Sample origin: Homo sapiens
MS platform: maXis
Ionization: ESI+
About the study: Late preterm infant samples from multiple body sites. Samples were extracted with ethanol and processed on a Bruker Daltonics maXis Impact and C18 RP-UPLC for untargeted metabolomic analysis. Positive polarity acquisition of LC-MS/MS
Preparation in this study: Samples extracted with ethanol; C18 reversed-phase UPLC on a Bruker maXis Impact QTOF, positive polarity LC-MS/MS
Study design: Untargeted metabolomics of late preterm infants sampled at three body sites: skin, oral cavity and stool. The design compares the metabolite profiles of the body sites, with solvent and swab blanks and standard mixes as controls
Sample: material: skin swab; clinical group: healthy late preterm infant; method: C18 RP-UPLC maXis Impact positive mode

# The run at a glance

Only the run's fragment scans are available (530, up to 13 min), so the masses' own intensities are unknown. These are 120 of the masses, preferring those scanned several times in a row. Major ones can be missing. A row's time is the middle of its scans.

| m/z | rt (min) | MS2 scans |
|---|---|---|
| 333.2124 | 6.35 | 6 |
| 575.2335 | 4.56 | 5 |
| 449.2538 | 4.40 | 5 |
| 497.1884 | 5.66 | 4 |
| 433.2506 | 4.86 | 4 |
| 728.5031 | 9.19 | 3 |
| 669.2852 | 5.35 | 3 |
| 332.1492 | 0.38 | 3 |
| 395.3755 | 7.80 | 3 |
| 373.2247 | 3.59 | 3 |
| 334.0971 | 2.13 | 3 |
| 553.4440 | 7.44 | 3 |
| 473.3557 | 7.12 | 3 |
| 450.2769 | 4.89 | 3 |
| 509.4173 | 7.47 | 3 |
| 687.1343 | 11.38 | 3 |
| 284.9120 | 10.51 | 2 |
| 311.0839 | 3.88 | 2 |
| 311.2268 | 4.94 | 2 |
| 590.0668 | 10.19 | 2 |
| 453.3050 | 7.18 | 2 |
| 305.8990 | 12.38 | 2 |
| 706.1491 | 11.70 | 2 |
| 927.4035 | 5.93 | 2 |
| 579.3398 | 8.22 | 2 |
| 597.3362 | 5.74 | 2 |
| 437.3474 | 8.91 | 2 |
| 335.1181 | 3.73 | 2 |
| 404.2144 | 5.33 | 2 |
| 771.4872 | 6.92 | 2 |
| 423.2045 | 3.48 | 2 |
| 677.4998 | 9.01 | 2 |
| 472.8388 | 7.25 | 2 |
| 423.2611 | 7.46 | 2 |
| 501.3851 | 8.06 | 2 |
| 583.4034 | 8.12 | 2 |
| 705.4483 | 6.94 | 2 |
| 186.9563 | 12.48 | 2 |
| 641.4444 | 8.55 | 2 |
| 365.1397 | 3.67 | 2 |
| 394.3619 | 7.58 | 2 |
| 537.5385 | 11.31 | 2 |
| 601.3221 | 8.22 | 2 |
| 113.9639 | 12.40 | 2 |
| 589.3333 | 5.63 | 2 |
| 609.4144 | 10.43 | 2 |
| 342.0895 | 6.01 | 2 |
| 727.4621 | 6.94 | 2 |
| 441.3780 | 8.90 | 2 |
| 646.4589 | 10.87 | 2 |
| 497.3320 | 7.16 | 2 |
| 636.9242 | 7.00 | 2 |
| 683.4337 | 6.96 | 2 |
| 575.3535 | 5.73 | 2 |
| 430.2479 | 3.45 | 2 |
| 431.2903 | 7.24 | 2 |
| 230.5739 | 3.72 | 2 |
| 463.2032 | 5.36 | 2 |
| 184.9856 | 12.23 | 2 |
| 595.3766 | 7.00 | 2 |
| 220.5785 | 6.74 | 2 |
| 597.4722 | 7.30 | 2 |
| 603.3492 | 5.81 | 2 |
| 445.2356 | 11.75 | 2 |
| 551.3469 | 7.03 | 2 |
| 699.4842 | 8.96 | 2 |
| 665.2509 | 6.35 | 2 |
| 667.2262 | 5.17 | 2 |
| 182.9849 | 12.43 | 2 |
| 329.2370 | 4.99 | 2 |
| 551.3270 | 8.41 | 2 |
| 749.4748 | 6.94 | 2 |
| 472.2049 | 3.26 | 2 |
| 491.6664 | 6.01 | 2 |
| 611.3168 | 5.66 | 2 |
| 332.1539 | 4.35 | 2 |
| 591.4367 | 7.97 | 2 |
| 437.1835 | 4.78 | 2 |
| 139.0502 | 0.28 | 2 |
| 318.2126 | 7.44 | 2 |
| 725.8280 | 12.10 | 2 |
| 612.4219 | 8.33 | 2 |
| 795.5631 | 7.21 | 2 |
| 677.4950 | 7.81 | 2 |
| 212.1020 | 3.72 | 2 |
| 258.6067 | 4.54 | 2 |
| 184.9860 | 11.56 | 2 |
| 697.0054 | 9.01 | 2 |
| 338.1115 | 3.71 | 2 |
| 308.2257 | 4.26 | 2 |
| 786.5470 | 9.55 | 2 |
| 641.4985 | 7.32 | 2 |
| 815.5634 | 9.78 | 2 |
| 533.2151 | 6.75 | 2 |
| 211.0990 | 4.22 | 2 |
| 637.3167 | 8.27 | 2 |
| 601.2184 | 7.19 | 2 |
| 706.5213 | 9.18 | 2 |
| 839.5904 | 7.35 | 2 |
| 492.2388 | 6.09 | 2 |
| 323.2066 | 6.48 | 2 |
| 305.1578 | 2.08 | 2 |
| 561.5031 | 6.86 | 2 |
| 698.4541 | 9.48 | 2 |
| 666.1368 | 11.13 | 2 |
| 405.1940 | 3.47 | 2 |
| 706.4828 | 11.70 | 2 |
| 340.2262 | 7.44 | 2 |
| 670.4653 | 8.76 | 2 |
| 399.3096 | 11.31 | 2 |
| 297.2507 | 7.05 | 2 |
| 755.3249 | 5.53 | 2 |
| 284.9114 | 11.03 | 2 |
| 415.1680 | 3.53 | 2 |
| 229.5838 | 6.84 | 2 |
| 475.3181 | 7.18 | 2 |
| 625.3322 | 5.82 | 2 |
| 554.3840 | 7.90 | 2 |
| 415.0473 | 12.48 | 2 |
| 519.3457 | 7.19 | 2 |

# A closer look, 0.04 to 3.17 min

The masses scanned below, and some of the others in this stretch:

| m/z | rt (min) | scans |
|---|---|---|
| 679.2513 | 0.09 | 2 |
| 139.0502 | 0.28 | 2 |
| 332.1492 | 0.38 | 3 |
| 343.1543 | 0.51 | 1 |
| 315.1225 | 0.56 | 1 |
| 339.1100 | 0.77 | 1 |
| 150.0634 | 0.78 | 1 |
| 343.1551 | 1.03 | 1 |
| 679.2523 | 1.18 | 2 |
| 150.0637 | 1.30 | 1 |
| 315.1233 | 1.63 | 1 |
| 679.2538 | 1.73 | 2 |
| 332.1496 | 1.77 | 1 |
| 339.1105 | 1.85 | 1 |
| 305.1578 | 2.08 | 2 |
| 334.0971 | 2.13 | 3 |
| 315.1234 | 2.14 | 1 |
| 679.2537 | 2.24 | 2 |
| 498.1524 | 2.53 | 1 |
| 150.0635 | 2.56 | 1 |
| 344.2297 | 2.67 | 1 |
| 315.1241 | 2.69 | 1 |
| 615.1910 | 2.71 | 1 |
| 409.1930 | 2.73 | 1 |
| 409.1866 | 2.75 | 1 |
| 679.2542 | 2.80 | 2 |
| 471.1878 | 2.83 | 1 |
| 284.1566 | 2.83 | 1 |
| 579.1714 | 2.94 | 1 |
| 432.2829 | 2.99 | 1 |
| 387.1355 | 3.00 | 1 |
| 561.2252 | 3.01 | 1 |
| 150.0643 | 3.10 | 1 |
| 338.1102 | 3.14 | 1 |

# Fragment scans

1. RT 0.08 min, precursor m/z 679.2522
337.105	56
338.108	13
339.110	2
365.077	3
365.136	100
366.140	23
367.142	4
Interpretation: Tentative formulas, best first: C40H39O10+ 0.12.

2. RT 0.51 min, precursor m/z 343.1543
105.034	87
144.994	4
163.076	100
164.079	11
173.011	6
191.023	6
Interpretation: Tentatively Di(propylene glycol) dibenzoate, CC(COCC(C)OC(=O)c1ccccc1)OC(=O)c1ccccc1 (C20H22O5, [M+H]+). Estimated probability 0.61.
Fragment ions:
  m/z 105.034 C7H5O+
  m/z 163.076 C10H11O2+
Possible structures for C20H22O5 [M+H]+ (probability):
  Di(propylene glycol) dibenzoate, CC(COCC(C)OC(=O)c1ccccc1)OC(=O)c1ccccc1 0.61
  2-(2-benzoyloxypropoxy)propyl benzoate, CC(COC(=O)c1ccccc1)OCC(C)OC(=O)c1ccccc1 0.11
  3-(3-benzoyloxypropoxy)propyl benzoate, O=C(OCCCOCCCOC(=O)c1ccccc1)c1ccccc1 0.10
  2-(1-benzoyloxypropan-2-yloxy)propyl benzoate, CC(COC(=O)c1ccccc1)OC(C)COC(=O)c1ccccc1 0.09
  none of these 0.09

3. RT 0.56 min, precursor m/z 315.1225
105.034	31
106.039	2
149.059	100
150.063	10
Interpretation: Tentatively Diethylene glycol dibenzoate, O=C(OCCOCCOC(=O)c1ccccc1)c1ccccc1 (C18H18O5, [M+H]+). Estimated probability 0.56.
Fragment ions:
  m/z 105.034 C7H5O+
  m/z 149.059 C9H9O2+
Possible structures for C18H18O5 [M+H]+ (probability):
  Diethylene glycol dibenzoate, O=C(OCCOCCOC(=O)c1ccccc1)c1ccccc1 0.56
  none of these 0.44

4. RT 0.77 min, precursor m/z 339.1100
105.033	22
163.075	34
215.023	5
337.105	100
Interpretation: Tentatively Diethylene glycol dibenzoate, O=C(OCCOCCOC(=O)c1ccccc1)c1ccccc1 (C18H18O5, [M+Na]+). The selected precursor is its M+2 isotope peak. Estimated probability 0.62.

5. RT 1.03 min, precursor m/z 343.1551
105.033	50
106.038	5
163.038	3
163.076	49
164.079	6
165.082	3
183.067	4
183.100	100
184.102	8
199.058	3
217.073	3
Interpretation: Tentatively Di(propylene glycol) dibenzoate, CC(COCC(C)OC(=O)c1ccccc1)OC(=O)c1ccccc1 or a related isomer (C20H22O5, [M+H]+). Estimated probability 0.62.
Fragment ions:
  m/z 105.033 C7H5O+
  m/z 163.076 C10H11O2+
  m/z 183.100 C10H15O3+
Possible structures for C20H22O5 [M+H]+ (probability):
  Di(propylene glycol) dibenzoate, CC(COCC(C)OC(=O)c1ccccc1)OC(=O)c1ccccc1 0.31
  2-(2-benzoyloxypropoxy)propyl benzoate, CC(COC(=O)c1ccccc1)OCC(C)OC(=O)c1ccccc1 0.20
  3-(3-benzoyloxypropoxy)propyl benzoate, O=C(OCCCOCCCOC(=O)c1ccccc1)c1ccccc1 0.10
  3-(2-benzoyloxypropoxy)propyl benzoate, CC(COCCCOC(=O)c1ccccc1)OC(=O)c1ccccc1 0.04
  none of these 0.35

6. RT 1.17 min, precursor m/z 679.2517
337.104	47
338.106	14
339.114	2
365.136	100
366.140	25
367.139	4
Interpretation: Tentative formulas, best first: C40H39O10+ 0.18.

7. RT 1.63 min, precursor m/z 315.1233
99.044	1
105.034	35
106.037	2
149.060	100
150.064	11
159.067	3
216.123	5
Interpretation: Tentatively Diethylene glycol dibenzoate, O=C(OCCOCCOC(=O)c1ccccc1)c1ccccc1 (C18H18O5, [M+H]+). Estimated probability 0.56.
Fragment ions:
  m/z 105.034 C7H5O+
  m/z 149.060 C9H9O2+
Possible structures for C18H18O5 [M+H]+ (probability):
  Diethylene glycol dibenzoate, O=C(OCCOCCOC(=O)c1ccccc1)c1ccccc1 0.56
  none of these 0.44

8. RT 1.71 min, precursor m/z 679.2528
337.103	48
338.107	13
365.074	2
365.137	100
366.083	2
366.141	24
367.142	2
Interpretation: Tentative formulas, best first: C33H43O15+ 0.09.

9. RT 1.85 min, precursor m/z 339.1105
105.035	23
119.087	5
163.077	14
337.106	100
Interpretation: [M+Na]+ of C18H18O5, probably Diethylene glycol dibenzoate, O=C(OCCOCCOC(=O)c1ccccc1)c1ccccc1. The selected precursor is its M+2 isotope peak. Estimated probability 0.71.

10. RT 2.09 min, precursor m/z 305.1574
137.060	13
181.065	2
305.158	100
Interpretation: [M+Na]+ of C12H26O7, probably Hexaethylene glycol, OCCOCCOCCOCCOCCOCCO. Another ion of the same compound would help confirm this. Estimated probability 0.80.
Fragment ions:
  m/z 137.060 C8H9O2+
  m/z 305.158 C12H26NaO7+ precursor

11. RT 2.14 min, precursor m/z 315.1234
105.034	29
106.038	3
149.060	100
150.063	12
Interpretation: Tentatively Diethylene glycol dibenzoate, O=C(OCCOCCOC(=O)c1ccccc1)c1ccccc1 (C18H18O5, [M+H]+). Estimated probability 0.56.
Fragment ions:
  m/z 105.034 C7H5O+
  m/z 149.060 C9H9O2+
Possible structures for C18H18O5 [M+H]+ (probability):
  Diethylene glycol dibenzoate, O=C(OCCOCCOC(=O)c1ccccc1)c1ccccc1 0.56
  none of these 0.44

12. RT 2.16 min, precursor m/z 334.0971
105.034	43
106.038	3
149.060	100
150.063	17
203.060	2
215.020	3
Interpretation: No confident match or formula.

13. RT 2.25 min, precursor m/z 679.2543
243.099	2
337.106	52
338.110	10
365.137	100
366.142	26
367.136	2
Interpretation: Tentative formulas, best first: C40H39O10+ 0.17.

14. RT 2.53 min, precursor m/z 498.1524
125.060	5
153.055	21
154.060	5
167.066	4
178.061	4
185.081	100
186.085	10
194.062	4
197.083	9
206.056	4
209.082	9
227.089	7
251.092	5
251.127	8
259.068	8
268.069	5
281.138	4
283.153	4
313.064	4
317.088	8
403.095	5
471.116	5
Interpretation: Ion formula probably C19H29N3NaO9S+. Another ion of the same compound would help confirm this. Estimated probability 0.73.
Fragment ions:
  m/z 125.060 C7H9O2+
  m/z 153.055 C8H9O3+
  m/z 185.081 C9H13O4+
  m/z 259.068 C11H12N2NaO4+

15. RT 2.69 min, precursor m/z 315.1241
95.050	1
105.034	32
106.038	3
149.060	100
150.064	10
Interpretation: Likely Diethylene glycol dibenzoate, O=C(OCCOCCOC(=O)c1ccccc1)c1ccccc1 or a close isomer (C18H18O5, [M+H]+). Estimated probability 0.89.
Fragment ions:
  m/z 105.034 C7H5O+
  m/z 149.060 C9H9O2+
Possible structures for C18H18O5 [M+H]+ (probability):
  Diethylene glycol dibenzoate, O=C(OCCOCCOC(=O)c1ccccc1)c1ccccc1 0.48
  none of these 0.52

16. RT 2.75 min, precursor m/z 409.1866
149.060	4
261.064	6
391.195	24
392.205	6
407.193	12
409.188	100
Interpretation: Ion formula probably C19H30NaO8+. A better scan would help confirm this.

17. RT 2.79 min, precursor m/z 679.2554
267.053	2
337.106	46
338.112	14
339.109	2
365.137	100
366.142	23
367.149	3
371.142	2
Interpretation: Tentative formulas, best first: C33H43O15+ 0.17; C40H39O10+ 0.11; C31H44NaO15+ 0.08.

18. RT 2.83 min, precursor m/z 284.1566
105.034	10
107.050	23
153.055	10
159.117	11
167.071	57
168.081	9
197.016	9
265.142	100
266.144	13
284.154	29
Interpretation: Ion formula probably C15H23O5+. The selected precursor is its M+1 isotope peak. Estimated probability 0.56.

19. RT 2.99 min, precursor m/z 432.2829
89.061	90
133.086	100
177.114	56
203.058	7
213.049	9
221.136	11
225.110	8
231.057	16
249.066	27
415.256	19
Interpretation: [M+NH4]+ of C18H38O10, probably Nonaethylene glycol, OCCOCCOCCOCCOCCOCCOCCOCCOCCO. Estimated probability 0.89.
Fragment ions:
  m/z 89.061 C4H9O2+
  m/z 133.086 C6H13O3+
  m/z 177.114 C8H17O4+
  m/z 225.110 C12H17O4+
  m/z 415.256 C18H39O10+ loss of NH3
Possible structures for C18H38O10 [M+NH4]+ (probability):
  Nonaethylene glycol, OCCOCCOCCOCCOCCOCCOCCOCCOCCO 0.89
  none of these 0.11

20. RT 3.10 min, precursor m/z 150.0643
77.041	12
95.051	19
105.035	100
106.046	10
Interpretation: C7H8N3O+; most likely C7H7N3O as [M+H]+. No structure assigned. Some main peaks are unassigned, so the spectrum may be mixed.

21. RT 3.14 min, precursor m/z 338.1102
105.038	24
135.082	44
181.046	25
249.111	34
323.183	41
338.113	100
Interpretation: Ion formula probably C18H18NaO5+. The selected precursor is its M+1 isotope peak.

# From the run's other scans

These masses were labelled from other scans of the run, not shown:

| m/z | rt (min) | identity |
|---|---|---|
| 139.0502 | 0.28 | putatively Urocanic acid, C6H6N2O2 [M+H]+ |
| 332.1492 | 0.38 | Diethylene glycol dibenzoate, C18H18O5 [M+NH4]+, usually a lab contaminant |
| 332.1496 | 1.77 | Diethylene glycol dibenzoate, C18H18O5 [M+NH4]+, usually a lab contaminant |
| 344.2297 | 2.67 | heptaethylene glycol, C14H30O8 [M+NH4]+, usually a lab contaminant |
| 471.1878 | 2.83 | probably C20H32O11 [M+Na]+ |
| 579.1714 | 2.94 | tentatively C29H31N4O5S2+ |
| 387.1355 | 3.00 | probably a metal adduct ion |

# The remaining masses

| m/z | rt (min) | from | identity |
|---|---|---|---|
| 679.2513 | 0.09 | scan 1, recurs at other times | unknown (perhaps background, or a peak's tail) |
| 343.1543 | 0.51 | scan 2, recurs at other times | tentatively Di(propylene glycol) dibenzoate, C20H22O5 [M+H]+, usually a lab contaminant (perhaps background, or a peak's tail) |
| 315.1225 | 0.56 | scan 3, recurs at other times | tentatively Diethylene glycol dibenzoate, C18H18O5 [M+H]+, usually a lab contaminant (perhaps background, or a peak's tail) |
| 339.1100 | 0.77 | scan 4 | perhaps an isotope peak of C18H18NaO5+ |
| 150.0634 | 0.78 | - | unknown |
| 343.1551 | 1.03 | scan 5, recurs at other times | tentatively Di(propylene glycol) dibenzoate or an isomer, C20H22O5 [M+H]+, usually a lab contaminant (perhaps background, or a peak's tail) |
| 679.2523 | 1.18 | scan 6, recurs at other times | unknown (perhaps background, or a peak's tail) |
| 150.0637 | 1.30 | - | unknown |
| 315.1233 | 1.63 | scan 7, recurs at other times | tentatively Diethylene glycol dibenzoate, C18H18O5 [M+H]+, usually a lab contaminant (perhaps background, or a peak's tail) |
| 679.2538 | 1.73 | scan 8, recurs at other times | unknown (perhaps background, or a peak's tail) |
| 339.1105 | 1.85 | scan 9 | perhaps an isotope peak of C18H18NaO5+ |
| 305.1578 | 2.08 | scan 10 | likely Hexaethylene glycol, C12H26O7 [M+Na]+, usually a lab contaminant |
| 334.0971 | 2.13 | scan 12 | unknown |
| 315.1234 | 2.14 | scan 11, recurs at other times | tentatively Diethylene glycol dibenzoate, C18H18O5 [M+H]+, usually a lab contaminant (perhaps background, or a peak's tail) |
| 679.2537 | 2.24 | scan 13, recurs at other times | unknown (perhaps background, or a peak's tail) |
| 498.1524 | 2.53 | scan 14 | tentatively C19H29N3NaO9S+ |
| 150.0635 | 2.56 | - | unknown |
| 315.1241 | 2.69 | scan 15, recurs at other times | likely Diethylene glycol dibenzoate or an isomer, C18H18O5 [M+H]+, usually a lab contaminant (perhaps background, or a peak's tail) |
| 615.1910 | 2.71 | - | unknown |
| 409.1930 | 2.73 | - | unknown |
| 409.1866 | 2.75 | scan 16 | tentatively C19H30NaO8+ |
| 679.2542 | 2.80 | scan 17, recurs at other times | unknown (perhaps background, or a peak's tail) |
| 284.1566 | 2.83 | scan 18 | perhaps an isotope peak of C15H23O5+ |
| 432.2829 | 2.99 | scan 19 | likely Nonaethylene glycol, C18H38O10 [M+NH4]+, usually a lab contaminant |
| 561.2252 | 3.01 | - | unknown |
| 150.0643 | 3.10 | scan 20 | probably C7H7N3O [M+H]+ (the spectrum may be mixed) |
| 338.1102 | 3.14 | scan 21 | perhaps an isotope peak of C18H18NaO5+ |